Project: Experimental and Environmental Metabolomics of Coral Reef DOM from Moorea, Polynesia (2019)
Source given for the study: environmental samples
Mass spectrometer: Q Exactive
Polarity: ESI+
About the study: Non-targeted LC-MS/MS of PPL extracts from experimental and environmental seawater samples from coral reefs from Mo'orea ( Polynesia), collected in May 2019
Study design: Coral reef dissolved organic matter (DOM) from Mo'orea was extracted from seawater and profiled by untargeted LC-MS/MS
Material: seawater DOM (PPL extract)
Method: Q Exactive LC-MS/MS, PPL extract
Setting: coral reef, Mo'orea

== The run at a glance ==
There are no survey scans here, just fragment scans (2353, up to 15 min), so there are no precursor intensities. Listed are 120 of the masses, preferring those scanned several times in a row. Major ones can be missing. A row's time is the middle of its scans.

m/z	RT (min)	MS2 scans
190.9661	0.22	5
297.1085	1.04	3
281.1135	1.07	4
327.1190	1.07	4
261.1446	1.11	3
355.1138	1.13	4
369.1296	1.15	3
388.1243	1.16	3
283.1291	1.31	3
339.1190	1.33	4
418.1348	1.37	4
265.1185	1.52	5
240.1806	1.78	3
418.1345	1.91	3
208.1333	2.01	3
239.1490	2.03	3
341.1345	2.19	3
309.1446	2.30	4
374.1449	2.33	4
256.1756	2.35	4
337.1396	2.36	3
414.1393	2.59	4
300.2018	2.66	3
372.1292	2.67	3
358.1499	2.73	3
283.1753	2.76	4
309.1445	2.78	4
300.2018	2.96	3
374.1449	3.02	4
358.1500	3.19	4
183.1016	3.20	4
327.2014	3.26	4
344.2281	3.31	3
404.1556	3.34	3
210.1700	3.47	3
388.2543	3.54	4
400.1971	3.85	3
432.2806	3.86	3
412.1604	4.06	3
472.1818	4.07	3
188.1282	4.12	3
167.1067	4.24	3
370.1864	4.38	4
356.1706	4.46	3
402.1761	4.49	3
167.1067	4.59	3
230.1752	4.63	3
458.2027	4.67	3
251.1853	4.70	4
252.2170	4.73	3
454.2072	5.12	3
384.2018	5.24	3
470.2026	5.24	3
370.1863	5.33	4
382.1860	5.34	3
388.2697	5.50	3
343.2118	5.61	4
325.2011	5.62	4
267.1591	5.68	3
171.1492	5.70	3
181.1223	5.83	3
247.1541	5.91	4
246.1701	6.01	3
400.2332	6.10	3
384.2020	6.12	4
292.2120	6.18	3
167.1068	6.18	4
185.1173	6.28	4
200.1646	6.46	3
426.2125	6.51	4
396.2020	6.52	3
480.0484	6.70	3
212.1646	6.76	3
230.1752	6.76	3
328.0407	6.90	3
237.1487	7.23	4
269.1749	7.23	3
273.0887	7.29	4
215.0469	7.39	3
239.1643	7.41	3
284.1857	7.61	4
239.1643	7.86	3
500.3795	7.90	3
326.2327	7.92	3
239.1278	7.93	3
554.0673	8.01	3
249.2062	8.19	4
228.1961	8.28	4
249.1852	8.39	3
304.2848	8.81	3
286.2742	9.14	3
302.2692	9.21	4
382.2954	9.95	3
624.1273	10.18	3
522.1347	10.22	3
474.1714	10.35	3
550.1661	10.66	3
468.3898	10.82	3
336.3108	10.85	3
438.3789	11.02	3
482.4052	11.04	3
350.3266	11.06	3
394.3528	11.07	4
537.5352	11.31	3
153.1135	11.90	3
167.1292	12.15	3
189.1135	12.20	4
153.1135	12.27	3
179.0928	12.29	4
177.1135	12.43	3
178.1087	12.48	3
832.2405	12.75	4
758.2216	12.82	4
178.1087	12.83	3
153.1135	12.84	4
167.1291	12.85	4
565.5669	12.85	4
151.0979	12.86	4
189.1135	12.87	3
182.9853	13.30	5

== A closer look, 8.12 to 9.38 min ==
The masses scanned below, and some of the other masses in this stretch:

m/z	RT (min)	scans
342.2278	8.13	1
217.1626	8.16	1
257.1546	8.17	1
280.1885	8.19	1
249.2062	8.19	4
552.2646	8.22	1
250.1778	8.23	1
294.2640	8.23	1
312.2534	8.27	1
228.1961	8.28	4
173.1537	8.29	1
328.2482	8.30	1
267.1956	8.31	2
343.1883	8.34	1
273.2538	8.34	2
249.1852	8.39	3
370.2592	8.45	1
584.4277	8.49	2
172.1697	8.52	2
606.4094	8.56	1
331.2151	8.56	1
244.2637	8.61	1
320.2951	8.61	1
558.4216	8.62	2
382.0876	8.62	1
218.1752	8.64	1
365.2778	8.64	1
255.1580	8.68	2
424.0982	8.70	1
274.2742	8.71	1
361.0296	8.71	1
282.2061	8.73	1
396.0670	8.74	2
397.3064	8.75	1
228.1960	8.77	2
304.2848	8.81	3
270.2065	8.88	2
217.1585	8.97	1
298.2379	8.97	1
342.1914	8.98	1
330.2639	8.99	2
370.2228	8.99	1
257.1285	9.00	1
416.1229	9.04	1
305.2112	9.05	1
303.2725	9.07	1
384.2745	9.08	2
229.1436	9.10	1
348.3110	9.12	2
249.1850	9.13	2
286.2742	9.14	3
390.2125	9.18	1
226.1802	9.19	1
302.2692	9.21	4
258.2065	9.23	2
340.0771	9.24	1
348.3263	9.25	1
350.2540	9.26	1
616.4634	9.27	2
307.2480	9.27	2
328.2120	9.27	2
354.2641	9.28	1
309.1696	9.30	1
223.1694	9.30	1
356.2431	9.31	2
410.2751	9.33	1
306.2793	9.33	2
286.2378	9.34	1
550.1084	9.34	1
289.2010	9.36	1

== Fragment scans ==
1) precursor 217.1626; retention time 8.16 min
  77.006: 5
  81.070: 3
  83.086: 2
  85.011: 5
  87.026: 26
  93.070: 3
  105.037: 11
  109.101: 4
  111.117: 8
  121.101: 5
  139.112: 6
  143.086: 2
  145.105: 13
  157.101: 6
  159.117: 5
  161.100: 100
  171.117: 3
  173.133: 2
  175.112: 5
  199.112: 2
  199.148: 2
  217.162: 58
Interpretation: Best ion formula, uncertain: C12H25OS+. This spectrum alone may not be enough to confirm it. (p = 0.76).
Assigned peaks: 217.162 precursor; 161.100 C8H17OS+ (C4H8 lost); 145.105 C8H17S+ (C4H8O lost); 139.112 C9H15O+; 121.101 C9H13+; 111.117 C8H15+ (C4H10OS lost); 105.037 C4H9OS+ (C8H16 lost); 87.026 C4H7S+ (C8H18O lost); 85.011 C4H5S+; 77.006 C2H5OS+ (C10H20 lost)

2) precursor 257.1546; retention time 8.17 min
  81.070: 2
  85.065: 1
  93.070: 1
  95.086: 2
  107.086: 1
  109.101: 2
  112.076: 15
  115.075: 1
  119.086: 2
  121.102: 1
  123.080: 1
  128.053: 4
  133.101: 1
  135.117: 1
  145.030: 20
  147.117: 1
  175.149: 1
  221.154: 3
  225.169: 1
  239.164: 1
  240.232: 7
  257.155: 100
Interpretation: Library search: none. Formula: undetermined. Fragments with one fitting formula: 147.117 C11H15+, 135.117 C10H15+, 133.101 C10H13+, 121.102 C9H13+, 119.086 C9H11+, 109.101 C8H13+, 95.086 C7H11+, 93.070 C7H9+, 81.070 C6H9+.

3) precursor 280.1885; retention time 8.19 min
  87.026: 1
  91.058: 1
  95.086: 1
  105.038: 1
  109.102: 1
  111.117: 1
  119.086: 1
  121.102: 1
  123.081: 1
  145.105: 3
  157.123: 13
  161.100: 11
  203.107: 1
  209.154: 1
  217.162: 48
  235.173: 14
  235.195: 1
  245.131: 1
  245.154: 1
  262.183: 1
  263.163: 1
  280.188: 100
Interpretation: The ion is C14H27NNaO3+. This ion alone may not settle the call.

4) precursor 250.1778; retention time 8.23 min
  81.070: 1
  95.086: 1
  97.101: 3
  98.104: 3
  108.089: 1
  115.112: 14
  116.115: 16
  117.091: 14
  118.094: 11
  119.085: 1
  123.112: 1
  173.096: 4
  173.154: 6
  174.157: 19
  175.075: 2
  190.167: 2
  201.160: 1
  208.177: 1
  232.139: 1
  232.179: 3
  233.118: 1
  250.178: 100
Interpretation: The ion is C13H25NNaO2+. This ion alone may not settle the call.

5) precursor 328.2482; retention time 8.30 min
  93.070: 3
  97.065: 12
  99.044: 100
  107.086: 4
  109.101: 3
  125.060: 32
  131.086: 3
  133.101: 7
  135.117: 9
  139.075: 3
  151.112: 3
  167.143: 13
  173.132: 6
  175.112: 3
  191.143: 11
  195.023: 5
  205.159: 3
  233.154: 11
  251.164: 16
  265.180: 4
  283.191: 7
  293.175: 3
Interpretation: The ion is C18H34NO4+. A better scan would help confirm this. (p = 0.95).
Assigned peaks: 283.191 C16H27O4+ (C2H7N lost); 265.180 C16H25O3+; 251.164 C15H23O3+; 233.154 C15H21O2+; 173.132 C13H17+; 167.143 C11H19O+ (C7H15NO3 lost); 135.117 C10H15+ (C8H19NO4 lost); 133.101 C10H13+; 125.060 C7H9O2+; 99.044 C5H7O2+; 97.065 C6H9O+

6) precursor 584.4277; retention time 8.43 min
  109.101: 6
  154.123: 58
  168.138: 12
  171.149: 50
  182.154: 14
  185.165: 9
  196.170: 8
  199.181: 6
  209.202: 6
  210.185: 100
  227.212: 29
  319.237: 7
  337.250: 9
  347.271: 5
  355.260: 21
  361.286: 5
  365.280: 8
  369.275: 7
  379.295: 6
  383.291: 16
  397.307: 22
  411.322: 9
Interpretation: Best ion formula, uncertain: C31H58N3O7+. This ion alone may not settle the call. (p = 0.56).
Assigned peaks: 411.322 C23H43N2O4+ (C8H15NO3 lost); 397.307 C22H41N2O4+ (C9H17NO3 lost); 383.291 C21H39N2O4+; 379.295 C22H39N2O3+; 369.275 C20H37N2O4+; 365.280 C21H37N2O3+; 361.286 C22H37N2O2+; 355.260 C19H35N2O4+; 347.271 C21H35N2O2+; 319.237 C19H31N2O2+; 227.212 C13H27N2O+; 210.185 C13H24NO+; 209.202 C13H25N2+; 199.181 C11H23N2O+; 196.170 C12H22NO+; 185.165 C10H21N2O+; 182.154 C11H20NO+; 171.149 C9H19N2O+; 168.138 C10H18NO+; 154.123 C9H16NO+; 109.101 C8H13+

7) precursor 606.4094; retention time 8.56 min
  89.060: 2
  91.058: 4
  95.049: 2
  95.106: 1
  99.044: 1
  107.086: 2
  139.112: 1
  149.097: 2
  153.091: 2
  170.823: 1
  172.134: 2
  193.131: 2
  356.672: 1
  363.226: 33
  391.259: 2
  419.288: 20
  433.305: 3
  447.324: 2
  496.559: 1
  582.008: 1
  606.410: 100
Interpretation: Best ion formula, uncertain: C31H57N3NaO7+. (p = 0.74).
Assigned peaks: 606.410 precursor; 419.288 C22H40N2NaO4+ (C9H17NO3 lost); 391.259 C22H35N2O4+; 363.226 C18H32N2NaO4+; 193.131 C9H18N2NaO+; 153.091 C9H13O2+; 149.097 C10H13O+; 107.086 C8H11+; 95.049 C6H7O+

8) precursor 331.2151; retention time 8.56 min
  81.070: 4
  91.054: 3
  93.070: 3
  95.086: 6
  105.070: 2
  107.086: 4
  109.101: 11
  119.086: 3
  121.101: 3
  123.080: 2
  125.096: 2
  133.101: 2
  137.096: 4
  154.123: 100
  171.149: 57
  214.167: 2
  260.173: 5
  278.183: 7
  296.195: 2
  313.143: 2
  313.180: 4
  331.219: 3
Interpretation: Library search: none. Formula: undetermined. Fragments with one fitting formula: 171.149 C9H19N2O+, 154.123 C9H16NO+, 109.101 C8H13+, 95.086 C7H11+.

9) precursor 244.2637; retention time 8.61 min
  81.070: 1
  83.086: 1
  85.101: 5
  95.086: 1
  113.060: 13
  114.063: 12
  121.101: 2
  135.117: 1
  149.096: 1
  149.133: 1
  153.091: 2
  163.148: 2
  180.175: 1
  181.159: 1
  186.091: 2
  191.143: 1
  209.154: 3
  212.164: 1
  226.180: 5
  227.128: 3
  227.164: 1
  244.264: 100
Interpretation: Best ion formula, uncertain: C15H34NO+. This ion alone may not settle the call.

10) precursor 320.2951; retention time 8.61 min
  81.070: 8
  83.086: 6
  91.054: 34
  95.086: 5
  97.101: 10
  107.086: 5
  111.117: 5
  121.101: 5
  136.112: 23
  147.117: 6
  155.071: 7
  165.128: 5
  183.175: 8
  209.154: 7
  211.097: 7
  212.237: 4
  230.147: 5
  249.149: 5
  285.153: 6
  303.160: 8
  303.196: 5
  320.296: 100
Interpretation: Ion C21H38NO+, likely [M]+ of C21H38NO; structure open. (p = 0.76). Likely class: Benzene and substituted derivatives.
Assigned peaks: 320.296 precursor; 212.237 C14H30N+ (C7H8O lost); 183.175 C12H23O+ (C9H15N lost); 165.128 C11H17O+ (C10H21N lost); 147.117 C11H15+ (C10H23NO lost); 136.112 C9H14N+ (C12H24O lost); 121.101 C9H13+ (C12H25NO lost); 111.117 C8H15+; 107.086 C8H11+; 97.101 C7H13+; 95.086 C7H11+; 91.054 C7H7+; 83.086 C6H11+; 81.070 C6H9+
Candidates for C21H38NO [M]+, with the chance of each: 9% benzyl-(2-hydroxydodecyl)-dimethylazanium, CCCCCCCCCCC(O)C[N+](C)(C)Cc1ccccc1; 6% CCCCCCCCCCCC(O)[N+](C)(C)Cc1ccccc1 (in silico); 85% not listed

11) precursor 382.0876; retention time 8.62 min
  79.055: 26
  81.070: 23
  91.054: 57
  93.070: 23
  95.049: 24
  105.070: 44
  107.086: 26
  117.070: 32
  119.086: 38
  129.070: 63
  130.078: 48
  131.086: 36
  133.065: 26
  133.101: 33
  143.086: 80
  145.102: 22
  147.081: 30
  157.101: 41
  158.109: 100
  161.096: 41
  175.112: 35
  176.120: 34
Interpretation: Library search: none. Ranked ion formulas (unconfirmed): C18H21ClNO4S+ 0.18; C11H22NNaO10P+ 0.16. Fragments with one fitting formula: 157.101 C12H13+, 145.102 C11H13+, 143.086 C11H11+, 133.101 C10H13+, 131.086 C10H11+, 129.070 C10H9+, 119.086 C9H11+, 117.070 C9H9+, 107.086 C8H11+, 105.070 C8H9+, 95.049 C6H7O+, 93.070 C7H9+, 91.054 C7H7+, 81.070 C6H9+, 79.055 C6H7+. Possible markers: 91.054 (benzyl or tropylium).

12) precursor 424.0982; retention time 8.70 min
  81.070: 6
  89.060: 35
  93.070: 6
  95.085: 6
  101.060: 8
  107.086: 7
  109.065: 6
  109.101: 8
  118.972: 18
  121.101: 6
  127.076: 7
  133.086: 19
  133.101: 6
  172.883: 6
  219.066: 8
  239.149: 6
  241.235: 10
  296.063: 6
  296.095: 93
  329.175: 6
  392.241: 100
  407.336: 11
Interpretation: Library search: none. Formula: undetermined. Fragments with one fitting formula: 133.101 C10H13+, 133.086 C6H13O3+, 127.076 C7H11O2+, 121.101 C9H13+, 109.101 C8H13+, 109.065 C7H9O+, 107.086 C8H11+, 101.060 C5H9O2+, 95.085 C7H11+, 93.070 C7H9+, 89.060 C4H9O2+, 81.070 C6H9+. Possible markers: 133.086 (polyethylene glycol unit), 89.060 (polyethylene glycol unit).

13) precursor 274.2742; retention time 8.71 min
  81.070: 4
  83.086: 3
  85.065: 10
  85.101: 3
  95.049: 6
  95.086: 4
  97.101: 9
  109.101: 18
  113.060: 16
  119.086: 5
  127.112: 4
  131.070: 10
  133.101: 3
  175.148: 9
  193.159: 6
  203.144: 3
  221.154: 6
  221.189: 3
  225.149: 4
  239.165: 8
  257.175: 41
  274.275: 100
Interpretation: The ion is C16H36NO2+. A better scan would help confirm this.

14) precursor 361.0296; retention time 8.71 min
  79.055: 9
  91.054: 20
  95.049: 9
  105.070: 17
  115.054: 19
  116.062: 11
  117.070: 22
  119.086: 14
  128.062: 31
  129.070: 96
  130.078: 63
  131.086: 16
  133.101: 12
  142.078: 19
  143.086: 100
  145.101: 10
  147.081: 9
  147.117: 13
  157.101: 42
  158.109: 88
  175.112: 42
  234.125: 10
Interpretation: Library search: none. Ranked ion formulas (unconfirmed): C15H14BrN4O2+ 0.40; C18H14ClO4S+ 0.09. Fragments with one fitting formula: 157.101 C12H13+, 147.117 C11H15+, 145.101 C11H13+, 143.086 C11H11+, 133.101 C10H13+, 131.086 C10H11+, 129.070 C10H9+, 119.086 C9H11+, 117.070 C9H9+, 115.054 C9H7+, 105.070 C8H9+, 95.049 C6H7O+, 91.054 C7H7+, 79.055 C6H7+. Possible markers: 91.054 (benzyl or tropylium).

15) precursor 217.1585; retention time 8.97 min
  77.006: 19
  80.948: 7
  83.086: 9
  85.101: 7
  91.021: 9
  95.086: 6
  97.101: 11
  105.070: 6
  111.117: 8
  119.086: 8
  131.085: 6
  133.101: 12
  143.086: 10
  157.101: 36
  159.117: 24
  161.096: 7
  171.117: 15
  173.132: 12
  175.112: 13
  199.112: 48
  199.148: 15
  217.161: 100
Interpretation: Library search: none. Formula: undetermined. Losses from the precursor: H2O to 199.148, C3H6 to 175.112, C2H6O to 171.117, C4H8 to 161.096. Fragments with one fitting formula: 173.132 C13H17+, 171.117 C13H15+, 159.117 C12H15+, 157.101 C12H13+, 143.086 C11H11+, 133.101 C10H13+, 131.085 C10H11+, 119.086 C9H11+, 111.117 C8H15+, 105.070 C8H9+, 97.101 C7H13+, 95.086 C7H11+, 85.101 C6H13+, 83.086 C6H11+.

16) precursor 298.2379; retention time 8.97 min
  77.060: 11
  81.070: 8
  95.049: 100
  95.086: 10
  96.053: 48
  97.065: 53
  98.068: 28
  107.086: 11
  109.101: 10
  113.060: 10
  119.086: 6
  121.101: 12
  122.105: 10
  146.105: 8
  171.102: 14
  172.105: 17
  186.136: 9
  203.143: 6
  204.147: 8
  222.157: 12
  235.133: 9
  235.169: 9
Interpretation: Best ion formula, uncertain: C17H32NO3+. (p = 0.88).
Assigned peaks: 235.169 C15H23O2+; 203.143 C14H19O+; 171.102 C9H15O3+ (C8H17N lost); 121.101 C9H13+ (C8H19NO3 lost); 119.086 C9H11+; 113.060 C6H9O2+ (C11H23NO lost); 109.101 C8H13+ (C9H19NO3 lost); 107.086 C8H11+ (C9H21NO3 lost); 97.065 C6H9O+; 95.086 C7H11+; 95.049 C6H7O+; 81.070 C6H9+; 77.060 C3H9O2+

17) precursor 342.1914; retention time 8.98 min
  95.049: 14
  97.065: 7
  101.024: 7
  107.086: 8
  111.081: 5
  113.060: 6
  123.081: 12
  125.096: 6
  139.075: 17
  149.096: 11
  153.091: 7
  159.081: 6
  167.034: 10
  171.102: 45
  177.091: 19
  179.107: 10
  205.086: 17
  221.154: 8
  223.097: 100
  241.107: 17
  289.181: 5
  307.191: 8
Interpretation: Ion C17H28NO6+, likely [M+NH4]+ of C17H24O6; structure open. (p = 0.90).
Assigned peaks: 241.107 C12H17O5+ (C5H11NO lost); 223.097 C12H15O4+ (C5H13NO2 lost); 221.154 C14H21O2+ (C3H7NO4 lost); 179.107 C11H15O2+ (C6H13NO4 lost); 177.091 C11H13O2+ (C6H15NO4 lost); 171.102 C9H15O3+ (C8H13NO3 lost); 167.034 C8H7O4+ (C9H21NO2 lost); 159.081 C11H11O+; 153.091 C9H13O2+ (C8H15NO4 lost); 149.096 C10H13O+ (C7H15NO5 lost); 139.075 C8H11O2+; 125.096 C8H13O+; 123.081 C8H11O+; 113.060 C6H9O2+; 111.081 C7H11O+; 107.086 C8H11+; 101.024 C4H5O3+; 97.065 C6H9O+; 95.049 C6H7O+

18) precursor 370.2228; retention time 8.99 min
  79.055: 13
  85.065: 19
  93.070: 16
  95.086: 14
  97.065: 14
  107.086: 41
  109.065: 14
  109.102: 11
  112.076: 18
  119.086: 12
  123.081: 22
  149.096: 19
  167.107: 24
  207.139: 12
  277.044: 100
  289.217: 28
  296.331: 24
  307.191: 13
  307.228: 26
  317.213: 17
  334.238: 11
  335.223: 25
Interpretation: Ion C19H32NO6+, likely [M+NH4]+ of C19H28O6; structure open. A better scan would help confirm this. (p = 0.84).
Assigned peaks: 307.191 C18H27O4+ (CH5NO2 lost); 207.139 C13H19O2+ (C6H13NO4 lost); 167.107 C10H15O2+; 149.096 C10H13O+; 123.081 C8H11O+; 119.086 C9H11+; 109.102 C8H13+; 109.065 C7H9O+; 107.086 C8H11+; 97.065 C6H9O+; 95.086 C7H11+; 93.070 C7H9+; 85.065 C5H9O+; 79.055 C6H7+

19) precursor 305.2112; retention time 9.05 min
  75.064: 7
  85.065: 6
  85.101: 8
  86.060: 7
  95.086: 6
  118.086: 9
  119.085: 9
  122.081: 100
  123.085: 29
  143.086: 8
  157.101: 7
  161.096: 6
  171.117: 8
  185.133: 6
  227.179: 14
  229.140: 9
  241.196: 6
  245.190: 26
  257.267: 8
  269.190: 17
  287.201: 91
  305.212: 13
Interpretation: Ion C19H29O3+, likely [M+H]+ of C19H28O3; structure open. (p = 0.85).
Assigned peaks: 305.212 precursor; 287.201 C19H27O2+ (H2O lost); 269.190 C19H25O+ (2 H2O lost); 245.190 C17H25O+ (C2H4O2 lost); 241.196 C18H25+ (CH2O2 + H2O lost); 227.179 C17H23+ (C2H6O3 lost); 185.133 C14H17+ (C5H12O3 lost); 171.117 C13H15+ (C6H14O3 lost); 161.096 C11H13O+ (C8H16O2 lost); 157.101 C12H13+ (C7H16O3 lost); 143.086 C11H11+ (C8H18O3 lost); 119.085 C9H11+ (C10H18O3 lost); 95.086 C7H11+; 85.101 C6H13+; 85.065 C5H9O+

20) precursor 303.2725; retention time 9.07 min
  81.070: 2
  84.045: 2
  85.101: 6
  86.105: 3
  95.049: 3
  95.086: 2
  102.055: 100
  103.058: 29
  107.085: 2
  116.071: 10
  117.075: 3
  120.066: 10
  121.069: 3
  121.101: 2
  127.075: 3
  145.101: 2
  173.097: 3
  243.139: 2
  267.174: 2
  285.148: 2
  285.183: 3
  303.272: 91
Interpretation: Tentatively CCCCCCCCCCCCCNC(C(=O)O)C(C)O or a related isomer (C17H35NO3, [M+H]+). What was isolated is the M+1 isotope of that ion. (p = 0.54)

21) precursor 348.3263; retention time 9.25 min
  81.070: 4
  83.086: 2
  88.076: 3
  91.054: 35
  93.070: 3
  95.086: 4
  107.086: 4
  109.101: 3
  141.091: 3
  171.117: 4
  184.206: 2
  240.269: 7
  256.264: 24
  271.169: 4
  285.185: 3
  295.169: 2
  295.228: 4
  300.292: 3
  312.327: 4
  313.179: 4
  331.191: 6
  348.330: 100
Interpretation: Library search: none. Ranked ion formulas (unconfirmed): C23H42NO+ 0.74. If right, neutral C23H41NO, [M+H]+. Under C23H42NO+: fragment formulas: 256.264 C16H34NO+, 240.269 C16H34N+, 184.206 C12H26N+, 171.117 C13H15+, 109.101 C8H13+, 107.086 C8H11+, 95.086 C7H11+, 93.070 C7H9+, 91.054 C7H7+, 88.076 C4H10NO+, 83.086 C6H11+, 81.070 C6H9+.

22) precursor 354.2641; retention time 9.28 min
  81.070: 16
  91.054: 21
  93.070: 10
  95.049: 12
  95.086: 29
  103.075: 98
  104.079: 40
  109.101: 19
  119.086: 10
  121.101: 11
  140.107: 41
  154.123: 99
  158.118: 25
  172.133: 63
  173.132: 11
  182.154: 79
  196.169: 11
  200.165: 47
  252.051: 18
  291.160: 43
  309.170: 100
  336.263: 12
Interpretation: The ion is C20H36NO4+. (p = 1.00).
Assigned peaks: 200.165 C11H22NO2+ (C9H14O2 lost); 196.169 C12H22NO+ (C8H14O3 lost); 182.154 C11H20NO+ (C9H16O3 lost); 173.132 C13H17+; 172.133 C9H18NO2+ (C11H18O2 lost); 158.118 C8H16NO2+ (C12H20O2 lost); 154.123 C9H16NO+; 140.107 C8H14NO+; 121.101 C9H13+; 119.086 C9H11+; 109.101 C8H13+; 103.075 C5H11O2+; 95.086 C7H11+; 95.049 C6H7O+; 93.070 C7H9+; 91.054 C7H7+; 81.070 C6H9+

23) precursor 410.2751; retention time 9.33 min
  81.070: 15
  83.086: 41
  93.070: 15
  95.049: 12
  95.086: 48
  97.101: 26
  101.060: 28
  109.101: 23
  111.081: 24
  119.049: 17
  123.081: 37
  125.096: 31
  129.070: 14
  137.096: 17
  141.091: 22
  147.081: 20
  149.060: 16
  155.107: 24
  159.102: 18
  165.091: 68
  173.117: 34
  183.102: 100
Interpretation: Best ion formula, uncertain: C19H40NO8+. (p = 0.53).
Assigned peaks: 183.102 C10H15O3+; 173.117 C9H17O3+; 165.091 C10H13O2+; 159.102 C8H15O3+; 155.107 C9H15O2+; 149.060 C9H9O2+; 147.081 C10H11O+; 141.091 C8H13O2+; 137.096 C9H13O+; 129.070 C10H9+; 125.096 C8H13O+; 123.081 C8H11O+; 119.049 C8H7O+; 111.081 C7H11O+; 109.101 C8H13+; 101.060 C5H9O2+; 97.101 C7H13+; 95.086 C7H11+; 95.049 C6H7O+; 93.070 C7H9+; 83.086 C6H11+; 81.070 C6H9+

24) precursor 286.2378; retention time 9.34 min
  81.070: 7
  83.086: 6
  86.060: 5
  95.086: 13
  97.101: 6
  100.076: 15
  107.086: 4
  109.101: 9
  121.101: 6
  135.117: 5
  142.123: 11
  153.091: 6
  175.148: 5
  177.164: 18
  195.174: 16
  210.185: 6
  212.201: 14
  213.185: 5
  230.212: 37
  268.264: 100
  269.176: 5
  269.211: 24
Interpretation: The ion is C16H32NO3+. (p = 0.97).
Assigned peaks: 269.211 C16H29O3+ (NH3 lost); 230.212 C13H28NO2+ (C3H4O lost); 213.185 C13H25O2+ (C3H7NO lost); 212.201 C13H26NO+ (C3H6O2 lost); 210.185 C13H24NO+ (C3H8O2 lost); 195.174 C13H23O+ (C3H9NO2 lost); 177.164 C13H21+; 175.148 C13H19+; 153.091 C9H13O2+; 142.123 C8H16NO+ (C8H16O2 lost); 135.117 C10H15+; 121.101 C9H13+; 109.101 C8H13+ (C8H19NO3 lost); 107.086 C8H11+; 100.076 C5H10NO+ (C11H22O2 lost); 97.101 C7H13+ (C9H19NO3 lost); 95.086 C7H11+ (C9H21NO3 lost); 86.060 C4H8NO+; 83.086 C6H11+; 81.070 C6H9+

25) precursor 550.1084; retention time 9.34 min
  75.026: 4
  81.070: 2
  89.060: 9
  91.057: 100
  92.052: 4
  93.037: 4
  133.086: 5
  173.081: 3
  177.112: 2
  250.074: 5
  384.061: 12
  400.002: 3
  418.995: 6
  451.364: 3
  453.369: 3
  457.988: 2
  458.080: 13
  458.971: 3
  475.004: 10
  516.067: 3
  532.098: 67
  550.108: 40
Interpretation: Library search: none. Ranked ion formulas (unconfirmed): C28H25NO7PS+ 0.09. Losses from the precursor: H2O to 532.098. Fragments with one fitting formula: 89.060 C4H9O2+.

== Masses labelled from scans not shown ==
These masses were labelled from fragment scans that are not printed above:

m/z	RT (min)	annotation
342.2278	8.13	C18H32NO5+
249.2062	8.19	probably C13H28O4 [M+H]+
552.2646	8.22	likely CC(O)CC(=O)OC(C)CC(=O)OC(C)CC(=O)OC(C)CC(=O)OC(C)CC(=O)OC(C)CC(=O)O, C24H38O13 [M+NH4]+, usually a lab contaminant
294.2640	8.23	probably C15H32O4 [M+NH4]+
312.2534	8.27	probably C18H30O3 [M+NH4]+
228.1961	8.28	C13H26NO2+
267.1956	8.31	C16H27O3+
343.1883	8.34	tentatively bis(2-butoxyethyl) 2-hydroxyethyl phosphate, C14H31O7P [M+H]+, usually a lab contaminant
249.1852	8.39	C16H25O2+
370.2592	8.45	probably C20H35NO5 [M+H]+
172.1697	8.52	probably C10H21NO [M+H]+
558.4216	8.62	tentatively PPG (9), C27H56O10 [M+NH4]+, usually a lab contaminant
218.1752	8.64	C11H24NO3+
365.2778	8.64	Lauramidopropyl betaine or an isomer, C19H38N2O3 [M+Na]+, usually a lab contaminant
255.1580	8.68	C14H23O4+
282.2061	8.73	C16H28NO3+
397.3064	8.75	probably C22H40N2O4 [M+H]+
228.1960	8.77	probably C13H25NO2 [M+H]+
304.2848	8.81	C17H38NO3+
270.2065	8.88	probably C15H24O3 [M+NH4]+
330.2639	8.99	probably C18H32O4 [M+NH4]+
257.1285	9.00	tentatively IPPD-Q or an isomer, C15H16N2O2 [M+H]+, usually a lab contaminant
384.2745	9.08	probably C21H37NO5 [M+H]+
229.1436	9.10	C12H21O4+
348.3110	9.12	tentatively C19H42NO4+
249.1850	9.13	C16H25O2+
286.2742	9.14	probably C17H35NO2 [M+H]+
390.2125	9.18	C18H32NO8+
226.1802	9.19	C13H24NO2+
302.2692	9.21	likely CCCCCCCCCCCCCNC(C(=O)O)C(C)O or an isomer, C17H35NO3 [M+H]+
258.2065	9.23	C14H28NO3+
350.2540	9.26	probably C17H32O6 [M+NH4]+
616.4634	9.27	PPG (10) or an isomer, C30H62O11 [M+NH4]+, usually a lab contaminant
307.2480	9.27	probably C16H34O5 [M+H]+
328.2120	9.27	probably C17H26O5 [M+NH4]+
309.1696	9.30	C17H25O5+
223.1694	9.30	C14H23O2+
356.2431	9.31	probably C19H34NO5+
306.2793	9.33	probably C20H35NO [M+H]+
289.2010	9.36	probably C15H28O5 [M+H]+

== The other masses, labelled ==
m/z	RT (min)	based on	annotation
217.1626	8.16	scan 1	tentatively C12H25OS+
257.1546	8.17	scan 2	no label
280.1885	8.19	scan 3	probably C14H27NNaO3+
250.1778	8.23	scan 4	probably C13H25NNaO2+
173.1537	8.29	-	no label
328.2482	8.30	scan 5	probably C18H34NO4+
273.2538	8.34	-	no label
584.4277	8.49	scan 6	tentatively C31H58N3O7+
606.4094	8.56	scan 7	tentatively C31H57N3NaO7+
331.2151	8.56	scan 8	no label
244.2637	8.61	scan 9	tentatively C15H34NO+
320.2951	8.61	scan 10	probably C21H38NO [M]+
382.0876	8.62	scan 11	no label
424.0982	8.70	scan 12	no label
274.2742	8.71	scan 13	probably C16H36NO2+
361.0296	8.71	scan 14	no label
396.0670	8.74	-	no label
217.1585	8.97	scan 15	no label
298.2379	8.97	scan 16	tentatively C17H32NO3+
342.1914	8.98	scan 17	probably C17H24O6 [M+NH4]+
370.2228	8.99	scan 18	probably C19H28O6 [M+NH4]+
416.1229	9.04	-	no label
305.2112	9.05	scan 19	probably C19H28O3 [M+H]+
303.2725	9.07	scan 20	perhaps an isotope peak of C17H36NO3+
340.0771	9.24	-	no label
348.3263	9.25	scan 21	no label
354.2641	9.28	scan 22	C20H36NO4+
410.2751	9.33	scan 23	tentatively C19H40NO8+
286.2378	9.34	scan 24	C16H32NO3+
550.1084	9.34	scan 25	no label